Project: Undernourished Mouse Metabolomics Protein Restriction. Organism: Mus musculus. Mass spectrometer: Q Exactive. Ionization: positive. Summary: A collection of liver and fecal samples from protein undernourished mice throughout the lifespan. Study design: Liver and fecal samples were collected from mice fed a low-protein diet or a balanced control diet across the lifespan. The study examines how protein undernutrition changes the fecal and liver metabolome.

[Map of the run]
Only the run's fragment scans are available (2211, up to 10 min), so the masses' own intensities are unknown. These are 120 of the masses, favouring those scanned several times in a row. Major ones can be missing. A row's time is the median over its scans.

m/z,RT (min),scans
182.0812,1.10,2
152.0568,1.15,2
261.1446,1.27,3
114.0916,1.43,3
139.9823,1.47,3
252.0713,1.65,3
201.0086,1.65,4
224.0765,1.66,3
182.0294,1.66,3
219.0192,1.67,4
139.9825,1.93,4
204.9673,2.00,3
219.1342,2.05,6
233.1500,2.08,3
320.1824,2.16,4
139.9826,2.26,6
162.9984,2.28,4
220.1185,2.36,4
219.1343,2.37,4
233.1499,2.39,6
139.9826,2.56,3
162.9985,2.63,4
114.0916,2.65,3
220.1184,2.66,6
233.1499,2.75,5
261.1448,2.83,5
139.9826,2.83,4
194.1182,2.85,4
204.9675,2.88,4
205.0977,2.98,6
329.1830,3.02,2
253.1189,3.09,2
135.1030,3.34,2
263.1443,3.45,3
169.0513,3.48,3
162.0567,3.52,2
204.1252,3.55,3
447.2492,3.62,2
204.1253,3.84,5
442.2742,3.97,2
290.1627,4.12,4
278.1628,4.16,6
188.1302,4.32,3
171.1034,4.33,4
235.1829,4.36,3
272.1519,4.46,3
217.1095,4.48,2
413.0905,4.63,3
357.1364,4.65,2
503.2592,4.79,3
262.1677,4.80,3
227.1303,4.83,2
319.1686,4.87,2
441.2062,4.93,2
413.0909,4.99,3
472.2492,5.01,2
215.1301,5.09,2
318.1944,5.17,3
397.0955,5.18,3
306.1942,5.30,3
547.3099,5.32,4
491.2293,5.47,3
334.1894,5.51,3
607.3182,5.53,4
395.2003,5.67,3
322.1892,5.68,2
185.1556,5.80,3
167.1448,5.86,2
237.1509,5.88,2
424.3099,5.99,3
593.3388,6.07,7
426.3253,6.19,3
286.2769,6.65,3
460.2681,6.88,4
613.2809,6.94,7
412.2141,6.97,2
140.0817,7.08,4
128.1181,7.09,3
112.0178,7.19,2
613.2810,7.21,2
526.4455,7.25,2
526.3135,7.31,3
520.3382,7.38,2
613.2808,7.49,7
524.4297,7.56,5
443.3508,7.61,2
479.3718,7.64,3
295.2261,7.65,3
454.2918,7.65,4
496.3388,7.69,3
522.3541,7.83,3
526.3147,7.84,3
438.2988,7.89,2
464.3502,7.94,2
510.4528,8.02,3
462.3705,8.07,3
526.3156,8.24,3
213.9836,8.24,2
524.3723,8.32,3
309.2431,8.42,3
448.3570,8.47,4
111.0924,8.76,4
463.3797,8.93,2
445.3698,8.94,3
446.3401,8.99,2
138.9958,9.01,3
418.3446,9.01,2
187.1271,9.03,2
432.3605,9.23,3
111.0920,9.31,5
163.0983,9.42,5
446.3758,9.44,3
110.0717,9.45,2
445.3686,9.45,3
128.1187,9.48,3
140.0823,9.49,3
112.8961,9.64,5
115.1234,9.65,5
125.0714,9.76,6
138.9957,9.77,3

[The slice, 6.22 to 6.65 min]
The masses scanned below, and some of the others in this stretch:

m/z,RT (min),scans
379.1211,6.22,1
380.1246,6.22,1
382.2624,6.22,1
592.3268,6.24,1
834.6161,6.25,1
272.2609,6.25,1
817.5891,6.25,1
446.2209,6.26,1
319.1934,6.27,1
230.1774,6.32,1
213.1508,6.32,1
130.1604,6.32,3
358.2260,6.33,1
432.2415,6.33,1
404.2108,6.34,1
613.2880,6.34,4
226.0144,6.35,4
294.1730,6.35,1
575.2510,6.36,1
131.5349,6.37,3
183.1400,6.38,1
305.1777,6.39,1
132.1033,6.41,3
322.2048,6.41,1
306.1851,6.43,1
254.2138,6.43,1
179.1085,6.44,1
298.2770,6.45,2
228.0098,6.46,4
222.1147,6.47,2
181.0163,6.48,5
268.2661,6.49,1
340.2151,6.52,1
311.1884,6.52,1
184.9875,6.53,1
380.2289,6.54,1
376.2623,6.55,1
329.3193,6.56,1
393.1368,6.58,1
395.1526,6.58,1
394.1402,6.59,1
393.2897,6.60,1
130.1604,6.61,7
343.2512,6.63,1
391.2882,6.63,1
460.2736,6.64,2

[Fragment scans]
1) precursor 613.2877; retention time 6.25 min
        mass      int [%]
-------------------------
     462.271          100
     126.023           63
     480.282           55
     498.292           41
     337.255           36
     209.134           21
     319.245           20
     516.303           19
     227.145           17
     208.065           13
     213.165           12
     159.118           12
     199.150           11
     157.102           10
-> Tentatively 3-Sulfocholyltaurine, CC(CCC(=O)NCCS(=O)(=O)O)C1CCC2C3C(O)CC4CC(OS(=O)(=O)O)CCC4(C)C3CC(O)C12C or a related isomer (C26H45NO10S2, [M+NH4]+). Class: Steroids and steroid derivatives.
Peak formulas, by exact mass:
  126.023 = C2H8NO3S+
  157.102 = C12H13+
  159.118 = C12H15+
  208.065 = C7H14NO4S+
  498.292 = C23H48NO6S2+
  516.303 = C26H46NO7S+ (loss of H3NO3S)
Chance of each structure for C26H45NO10S2 [M+NH4]+:
  0.26 3-Sulfocholyltaurine, CC(CCC(=O)NCCS(=O)(=O)O)C1CCC2C3C(O)CC4CC(OS(=O)(=O)O)CCC4(C)C3CC(O)C12C
  0.16 CC(CCC(=O)NCCS(=O)(=O)O)C1CCC2C3C(OS(=O)(=O)O)CC4CC(O)CCC4(C)C3CC(O)C12C
  0.58 other

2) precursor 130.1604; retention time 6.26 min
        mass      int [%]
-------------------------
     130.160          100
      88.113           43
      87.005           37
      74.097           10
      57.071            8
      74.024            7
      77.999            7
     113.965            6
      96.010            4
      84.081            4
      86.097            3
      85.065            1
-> Ion formula C8H20N+; adduct and structure open. A better scan would help confirm this.
Peak formulas, by exact mass:
  57.071 = C4H9+ (loss of C4H11N)
  74.097 = C4H12N+ (loss of C4H8)
  86.097 = C5H12N+ (loss of C3H8)
  88.113 = C5H14N+ (loss of C3H6)
  130.160 = C8H20N+ precursor

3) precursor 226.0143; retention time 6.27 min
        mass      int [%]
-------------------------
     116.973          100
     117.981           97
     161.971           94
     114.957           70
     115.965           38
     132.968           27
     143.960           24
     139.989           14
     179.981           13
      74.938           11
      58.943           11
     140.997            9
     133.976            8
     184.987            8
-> Reads as inorganic or metal-containing ion.

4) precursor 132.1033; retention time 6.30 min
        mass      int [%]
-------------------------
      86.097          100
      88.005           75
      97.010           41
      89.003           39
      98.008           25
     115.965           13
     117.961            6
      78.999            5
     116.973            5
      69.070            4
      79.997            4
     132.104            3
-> Ion formula probably C6H14NO2+. A better scan would help confirm this. Much of the strong signal is not assigned to this ion.

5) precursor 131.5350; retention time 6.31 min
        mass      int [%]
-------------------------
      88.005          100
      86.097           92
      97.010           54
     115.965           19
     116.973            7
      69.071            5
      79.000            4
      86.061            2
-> Unassigned.

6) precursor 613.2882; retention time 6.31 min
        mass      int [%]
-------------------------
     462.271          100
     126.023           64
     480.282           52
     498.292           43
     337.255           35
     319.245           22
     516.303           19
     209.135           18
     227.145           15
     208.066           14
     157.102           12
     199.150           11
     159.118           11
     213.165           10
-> Tentatively 3-Sulfocholyltaurine, CC(CCC(=O)NCCS(=O)(=O)O)C1CCC2C3C(O)CC4CC(OS(=O)(=O)O)CCC4(C)C3CC(O)C12C or a related isomer (C26H45NO10S2, [M+NH4]+).
Peak formulas, by exact mass:
  126.023 = C2H8NO3S+
  157.102 = C12H13+
  159.118 = C12H15+
  208.066 = C7H14NO4S+
  498.292 = C23H48NO6S2+
  516.303 = C26H46NO7S+ (loss of H3NO3S)
Chance of each structure for C26H45NO10S2 [M+NH4]+:
  0.26 3-Sulfocholyltaurine, CC(CCC(=O)NCCS(=O)(=O)O)C1CCC2C3C(O)CC4CC(OS(=O)(=O)O)CCC4(C)C3CC(O)C12C
  0.16 CC(CCC(=O)NCCS(=O)(=O)O)C1CCC2C3C(OS(=O)(=O)O)CC4CC(O)CCC4(C)C3CC(O)C12C
  0.58 other

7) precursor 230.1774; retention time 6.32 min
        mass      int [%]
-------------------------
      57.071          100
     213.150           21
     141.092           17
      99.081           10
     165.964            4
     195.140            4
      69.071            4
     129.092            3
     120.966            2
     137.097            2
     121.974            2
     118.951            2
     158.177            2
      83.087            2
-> Ion C12H24NO3+, likely [M+NH4]+ of C12H20O3; structure open. A better scan would help confirm this.
Peak formulas, by exact mass:
  57.071 = C4H9+
  69.071 = C5H9+
  99.081 = C6H11O+
  141.092 = C8H13O2+ (loss of C4H11NO)
  195.140 = C12H19O2+ (loss of H2O + NH3)
  213.150 = C12H21O3+ (loss of NH3)

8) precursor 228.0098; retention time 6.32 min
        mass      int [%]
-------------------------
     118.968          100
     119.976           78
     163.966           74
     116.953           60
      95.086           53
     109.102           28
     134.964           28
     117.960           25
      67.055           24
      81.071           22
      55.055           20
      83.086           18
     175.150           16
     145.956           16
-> Reads as inorganic or metal-containing ion.

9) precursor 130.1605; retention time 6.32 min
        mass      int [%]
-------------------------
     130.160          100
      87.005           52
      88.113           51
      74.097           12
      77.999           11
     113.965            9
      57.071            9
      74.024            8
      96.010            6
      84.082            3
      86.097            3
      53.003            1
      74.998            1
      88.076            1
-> Ion formula C8H20N+; adduct and structure open. A better scan would help confirm this.

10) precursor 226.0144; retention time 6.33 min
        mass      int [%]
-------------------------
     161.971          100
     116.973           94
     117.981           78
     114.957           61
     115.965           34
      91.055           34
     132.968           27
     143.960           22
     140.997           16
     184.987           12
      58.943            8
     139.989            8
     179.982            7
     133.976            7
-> Reads as inorganic or metal-containing ion.

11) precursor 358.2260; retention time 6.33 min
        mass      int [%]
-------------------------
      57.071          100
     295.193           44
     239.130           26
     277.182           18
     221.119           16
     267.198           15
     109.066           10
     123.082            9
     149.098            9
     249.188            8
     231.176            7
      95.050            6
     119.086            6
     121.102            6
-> Candidate ion formulas, none certain: C18H32NO6+ 0.12. Low-mass fragments fit 121.102 C9H13+, 57.071 C4H9+.

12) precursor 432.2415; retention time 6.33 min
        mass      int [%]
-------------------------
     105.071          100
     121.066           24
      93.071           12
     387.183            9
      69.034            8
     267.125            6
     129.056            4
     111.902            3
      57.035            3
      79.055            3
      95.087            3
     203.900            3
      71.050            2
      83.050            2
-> Ion C24H34NO6+, likely [M+NH4]+ of C24H30O6; structure open. A better scan would help confirm this.
Peak formulas, by exact mass:
  69.034 = C4H5O+
  93.071 = C7H9+
  105.071 = C8H9+
  121.066 = C8H9O+
  129.056 = C6H9O3+
  267.125 = C14H19O5+
  387.183 = C22H27O6+ (loss of C2H7N)
Chance of each structure for C24H30O6 [M+NH4]+:
  0.08 Dimethyldibenzylidene sorbitol, Cc1ccc(C2OC3COC(c4ccc(C)c(C)c4)OC3C(C(O)CO)O2)cc1C
  0.06 Cc1ccc(C2OC3COC(c4ccc(C(C)C)cc4)OC3C(C(O)CO)O2)cc1 (in silico)
  0.04 Cc1ccc(C2OC3COC(c4ccc(C)cc4C)OC3C(C(O)CO)O2)c(C)c1
  0.03 CCc1ccc(C2OC3COC(c4ccc(CC)cc4)OC3C(C(O)CO)O2)cc1
  0.79 other

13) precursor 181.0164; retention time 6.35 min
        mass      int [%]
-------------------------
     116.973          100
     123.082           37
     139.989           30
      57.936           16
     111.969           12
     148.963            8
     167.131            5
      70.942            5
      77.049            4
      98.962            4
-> Reads as inorganic or metal-containing ion.

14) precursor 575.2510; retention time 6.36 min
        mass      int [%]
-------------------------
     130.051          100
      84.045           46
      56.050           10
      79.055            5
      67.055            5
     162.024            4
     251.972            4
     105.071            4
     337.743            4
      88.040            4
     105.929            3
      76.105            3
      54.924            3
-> Low-mass fragments fit 84.045 C4H6NO+, 56.050 C3H6N+.

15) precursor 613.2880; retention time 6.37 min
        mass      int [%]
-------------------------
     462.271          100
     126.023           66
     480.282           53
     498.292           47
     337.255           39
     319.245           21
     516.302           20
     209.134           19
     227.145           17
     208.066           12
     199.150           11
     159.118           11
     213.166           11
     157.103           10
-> Tentatively 3-Sulfocholyltaurine, CC(CCC(=O)NCCS(=O)(=O)O)C1CCC2C3C(O)CC4CC(OS(=O)(=O)O)CCC4(C)C3CC(O)C12C or a related isomer (C26H45NO10S2, [M+NH4]+). Class: Steroids and steroid derivatives.
Peak formulas, by exact mass:
  126.023 = C2H8NO3S+
  157.103 = C12H13+
  159.118 = C12H15+
  208.066 = C7H14NO4S+
  498.292 = C23H48NO6S2+
  516.302 = C26H46NO7S+ (loss of H3NO3S)
Chance of each structure for C26H45NO10S2 [M+NH4]+:
  0.26 3-Sulfocholyltaurine, CC(CCC(=O)NCCS(=O)(=O)O)C1CCC2C3C(O)CC4CC(OS(=O)(=O)O)CCC4(C)C3CC(O)C12C
  0.16 CC(CCC(=O)NCCS(=O)(=O)O)C1CCC2C3C(OS(=O)(=O)O)CC4CC(O)CCC4(C)C3CC(O)C12C
  0.58 other

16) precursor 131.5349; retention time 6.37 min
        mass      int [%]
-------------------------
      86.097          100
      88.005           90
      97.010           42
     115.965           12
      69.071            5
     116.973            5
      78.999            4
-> Unassigned.

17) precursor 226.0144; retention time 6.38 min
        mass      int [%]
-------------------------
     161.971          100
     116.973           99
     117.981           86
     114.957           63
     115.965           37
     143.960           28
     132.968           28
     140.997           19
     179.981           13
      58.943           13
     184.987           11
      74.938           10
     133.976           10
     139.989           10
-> Reads as inorganic or metal-containing ion.

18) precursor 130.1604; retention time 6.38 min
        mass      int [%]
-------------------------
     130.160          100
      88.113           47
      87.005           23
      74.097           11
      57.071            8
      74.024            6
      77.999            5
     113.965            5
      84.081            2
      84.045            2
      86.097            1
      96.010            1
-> Ion formula C8H20N+; adduct and structure open. Class: Organonitrogen compounds. A better scan would help confirm this.
Peak formulas, by exact mass:
  57.071 = C4H9+ (loss of C4H11N)
  74.097 = C4H12N+ (loss of C4H8)
  88.113 = C5H14N+ (loss of C3H6)
  130.160 = C8H20N+ precursor

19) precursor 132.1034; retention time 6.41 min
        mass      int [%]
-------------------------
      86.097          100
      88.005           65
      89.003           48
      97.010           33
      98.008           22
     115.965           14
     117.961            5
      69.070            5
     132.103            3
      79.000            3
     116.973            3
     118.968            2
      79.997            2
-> Ion formula probably C6H14NO2+. A better scan would help confirm this. Much of the strong signal is not assigned to this ion.

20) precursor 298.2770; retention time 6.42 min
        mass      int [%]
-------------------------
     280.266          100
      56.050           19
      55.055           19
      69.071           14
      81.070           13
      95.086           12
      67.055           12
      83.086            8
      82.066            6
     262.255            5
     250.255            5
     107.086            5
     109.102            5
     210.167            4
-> Ion formula probably C18H36NO2+. This ion alone may not settle the call.
Peak formulas, by exact mass:
  55.055 = C4H7+
  56.050 = C3H6N+
  67.055 = C5H7+
  69.071 = C5H9+
  81.070 = C6H9+
  82.066 = C5H8N+
  83.086 = C6H11+
  95.086 = C7H11+
  107.086 = C8H11+
  109.102 = C8H13+
  250.255 = C17H32N+ (loss of CH4O2)
  262.255 = C18H32N+ (loss of 2 H2O)
  280.266 = C18H34NO+ (loss of H2O)

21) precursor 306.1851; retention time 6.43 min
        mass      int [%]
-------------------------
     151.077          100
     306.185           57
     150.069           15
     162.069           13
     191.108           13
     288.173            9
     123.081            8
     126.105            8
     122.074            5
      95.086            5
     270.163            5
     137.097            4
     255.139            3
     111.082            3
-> Candidate ion formulas, none certain: C13H28N3O3S+ 0.27.

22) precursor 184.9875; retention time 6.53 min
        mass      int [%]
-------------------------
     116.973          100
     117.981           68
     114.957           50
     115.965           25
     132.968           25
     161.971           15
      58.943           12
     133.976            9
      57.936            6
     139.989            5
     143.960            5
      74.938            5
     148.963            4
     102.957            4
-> Reads as inorganic or metal-containing ion.

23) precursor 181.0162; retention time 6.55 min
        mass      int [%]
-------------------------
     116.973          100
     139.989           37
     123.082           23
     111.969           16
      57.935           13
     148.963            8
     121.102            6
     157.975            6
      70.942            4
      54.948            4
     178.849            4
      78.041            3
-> Reads as inorganic or metal-containing ion.

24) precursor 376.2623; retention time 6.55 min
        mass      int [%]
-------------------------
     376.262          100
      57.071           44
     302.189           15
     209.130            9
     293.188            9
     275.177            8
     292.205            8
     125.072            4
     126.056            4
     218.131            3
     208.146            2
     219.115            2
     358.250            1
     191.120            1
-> [M+H]+ of C21H33N3O3, probably CC(C)(C)C(=O)Nc1cc(NC(=O)C(C)(C)C)cc(NC(=O)C(C)(C)C)c1.
Peak formulas, by exact mass:
  57.071 = C4H9+
  125.072 = C6H9N2O+
  126.056 = C6H8NO2+
  209.130 = C11H17N2O2+
  219.115 = C12H15N2O2+
  275.177 = C16H23N2O2+
  302.189 = C17H24N3O2+ (loss of C4H10O)
  376.262 = C21H34N3O3+ precursor
Chance of each structure for C21H33N3O3 [M+H]+:
  0.75 CC(C)(C)C(=O)Nc1cc(NC(=O)C(C)(C)C)cc(NC(=O)C(C)(C)C)c1
  0.25 other

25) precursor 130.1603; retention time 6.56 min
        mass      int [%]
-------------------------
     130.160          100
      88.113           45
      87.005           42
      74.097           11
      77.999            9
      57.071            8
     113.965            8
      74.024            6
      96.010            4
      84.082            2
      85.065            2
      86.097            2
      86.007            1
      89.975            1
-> Ion formula C8H20N+; adduct and structure open. A better scan would help confirm this.

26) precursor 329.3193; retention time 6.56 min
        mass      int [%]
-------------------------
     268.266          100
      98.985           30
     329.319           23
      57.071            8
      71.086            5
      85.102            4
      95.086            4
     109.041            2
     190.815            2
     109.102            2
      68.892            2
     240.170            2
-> Tentatively N,N-dimethyl-3-(tetradecanoylamino)propan-1-amine oxide, CCCCCCCCCCCCCC(=O)NCCC[N+](C)(C)[O-] or a related isomer (C19H40N2O2, [M+H]+). A better scan would help confirm this.
Peak formulas, by exact mass:
  57.071 = C4H9+
  71.086 = C5H11+
  85.102 = C6H13+
  268.266 = C17H34NO+ (loss of C2H7NO)
  329.319 = C19H41N2O2+ precursor

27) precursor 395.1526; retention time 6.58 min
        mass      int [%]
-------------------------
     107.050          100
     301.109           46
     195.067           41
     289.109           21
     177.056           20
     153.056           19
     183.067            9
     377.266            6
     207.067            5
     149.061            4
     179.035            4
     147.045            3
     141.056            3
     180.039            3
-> [M+H]+ of C23H22O6; best candidate, uncertain: COc1cc(O)c(Cc2ccccc2O)c(O)c1C(=O)CCc1ccc(O)cc1. Class: Diarylheptanoids.
Peak formulas, by exact mass:
  107.050 = C7H7O+
  149.061 = C9H9O2+
  153.056 = C8H9O3+
  177.056 = C10H9O3+
  183.067 = C9H11O4+
  195.067 = C10H11O4+
  207.067 = C11H11O4+
  289.109 = C16H17O5+
  301.109 = C17H17O5+ (loss of C6H6O)
Chance of each structure for C23H22O6 [M+H]+:
  0.60 COc1cc(O)c(Cc2ccccc2O)c(O)c1C(=O)CCc1ccc(O)cc1
  0.40 other

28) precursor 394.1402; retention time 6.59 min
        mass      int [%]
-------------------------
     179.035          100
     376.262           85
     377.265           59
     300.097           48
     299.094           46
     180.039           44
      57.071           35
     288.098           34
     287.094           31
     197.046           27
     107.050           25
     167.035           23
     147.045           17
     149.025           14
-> Ion formula probably C23H21O6+. What was isolated is the M+1 isotope of that ion.

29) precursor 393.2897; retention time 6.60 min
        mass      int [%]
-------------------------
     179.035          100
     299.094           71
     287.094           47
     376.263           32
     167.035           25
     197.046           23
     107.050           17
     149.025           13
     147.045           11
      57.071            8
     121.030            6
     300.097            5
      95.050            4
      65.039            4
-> Elutes with scan 24, and the two masses fit one molecule, C21H33N3O3, as [M+H]+ there and [M+NH4]+ here. The ion is then C21H37N4O3+.

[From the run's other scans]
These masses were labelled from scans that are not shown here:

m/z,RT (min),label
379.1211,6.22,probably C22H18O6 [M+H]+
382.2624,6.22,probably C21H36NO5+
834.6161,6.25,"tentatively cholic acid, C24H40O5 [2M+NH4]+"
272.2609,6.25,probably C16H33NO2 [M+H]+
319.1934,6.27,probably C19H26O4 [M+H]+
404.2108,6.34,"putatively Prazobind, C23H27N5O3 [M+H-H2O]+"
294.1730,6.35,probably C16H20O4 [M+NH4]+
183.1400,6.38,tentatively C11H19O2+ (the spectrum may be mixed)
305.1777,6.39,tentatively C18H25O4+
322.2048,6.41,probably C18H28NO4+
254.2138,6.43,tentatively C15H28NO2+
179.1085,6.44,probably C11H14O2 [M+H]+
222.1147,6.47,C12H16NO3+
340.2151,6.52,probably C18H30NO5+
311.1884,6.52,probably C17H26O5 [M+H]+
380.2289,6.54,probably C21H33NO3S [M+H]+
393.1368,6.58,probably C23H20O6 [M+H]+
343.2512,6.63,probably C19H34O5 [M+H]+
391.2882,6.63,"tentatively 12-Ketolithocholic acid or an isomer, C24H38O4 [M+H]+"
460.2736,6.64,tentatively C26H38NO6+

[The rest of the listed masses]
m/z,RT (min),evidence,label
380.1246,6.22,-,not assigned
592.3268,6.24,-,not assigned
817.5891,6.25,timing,probably [2M+H]+ of the molecule that gives 834.6161 (tentatively cholic acid)
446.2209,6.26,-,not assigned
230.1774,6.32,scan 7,probably C12H20O3 [M+NH4]+
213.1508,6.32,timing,probably [M+H]+ of the molecule that gives 230.1774 (C12H20O3)
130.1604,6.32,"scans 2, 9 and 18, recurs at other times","probably C8H20N+ (perhaps background, or a peak's tail)"
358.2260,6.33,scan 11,not assigned
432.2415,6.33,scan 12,probably C24H30O6 [M+NH4]+
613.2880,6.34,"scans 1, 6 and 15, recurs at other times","tentatively 3-Sulfocholyltaurine or an isomer, C26H45NO10S2 [M+NH4]+ (perhaps background, or a peak's tail)"
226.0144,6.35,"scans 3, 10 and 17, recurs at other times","probably an inorganic or metal-containing ion (perhaps background, or a peak's tail)"
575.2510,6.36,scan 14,not assigned
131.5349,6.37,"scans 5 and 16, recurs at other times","not assigned (perhaps background, or a peak's tail)"
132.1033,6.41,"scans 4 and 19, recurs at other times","tentatively C6H14NO2+ (the spectrum may be mixed) (perhaps background, or a peak's tail)"
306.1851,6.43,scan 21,not assigned
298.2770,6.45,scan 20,tentatively C18H36NO2+
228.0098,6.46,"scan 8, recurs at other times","probably an inorganic or metal-containing ion (perhaps background, or a peak's tail)"
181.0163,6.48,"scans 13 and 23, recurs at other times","probably an inorganic or metal-containing ion (perhaps background, or a peak's tail)"
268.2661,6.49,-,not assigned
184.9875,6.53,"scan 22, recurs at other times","probably an inorganic or metal-containing ion (perhaps background, or a peak's tail)"
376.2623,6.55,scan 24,"likely CC(C)(C)C(=O)Nc1cc(NC(=O)C(C)(C)C)cc(NC(=O)C(C)(C)C)c1, C21H33N3O3 [M+H]+, usually a lab contaminant"
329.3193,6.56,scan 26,"tentatively N,N-dimethyl-3-(tetradecanoylamino)propan-1-amine oxide or an isomer, C19H40N2O2 [M+H]+, usually a lab contaminant"
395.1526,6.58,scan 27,"tentatively COc1cc(O)c(Cc2ccccc2O)c(O)c1C(=O)CCc1ccc(O)cc1, C23H22O6 [M+H]+"
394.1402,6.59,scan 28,perhaps an isotope peak of C23H21O6+
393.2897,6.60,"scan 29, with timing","probably [M+NH4]+ of the molecule that gives 376.2623 (C21H33N3O3), usually a lab contaminant"
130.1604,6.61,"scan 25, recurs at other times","probably C8H20N+ (perhaps background, or a peak's tail)"

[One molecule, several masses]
- At 6.25 min, 2 masses probably come from one molecule, tentatively cholic acid (C24H40O5): 834.6161 [2M+NH4]+ and 817.5891 [2M+H]+.
- At 6.32 min, 2 masses probably come from one molecule, C12H20O3: 230.1774 [M+NH4]+ and 213.1508 [M+H]+.
- At 6.55 min, 2 masses probably come from one molecule, likely CC(C)(C)C(=O)Nc1cc(NC(=O)C(C)(C)C)cc(NC(=O)C(C)(C)C)c1 (C21H33N3O3), usually a lab contaminant: 376.2623 [M+H]+ and 393.2897 [M+NH4]+.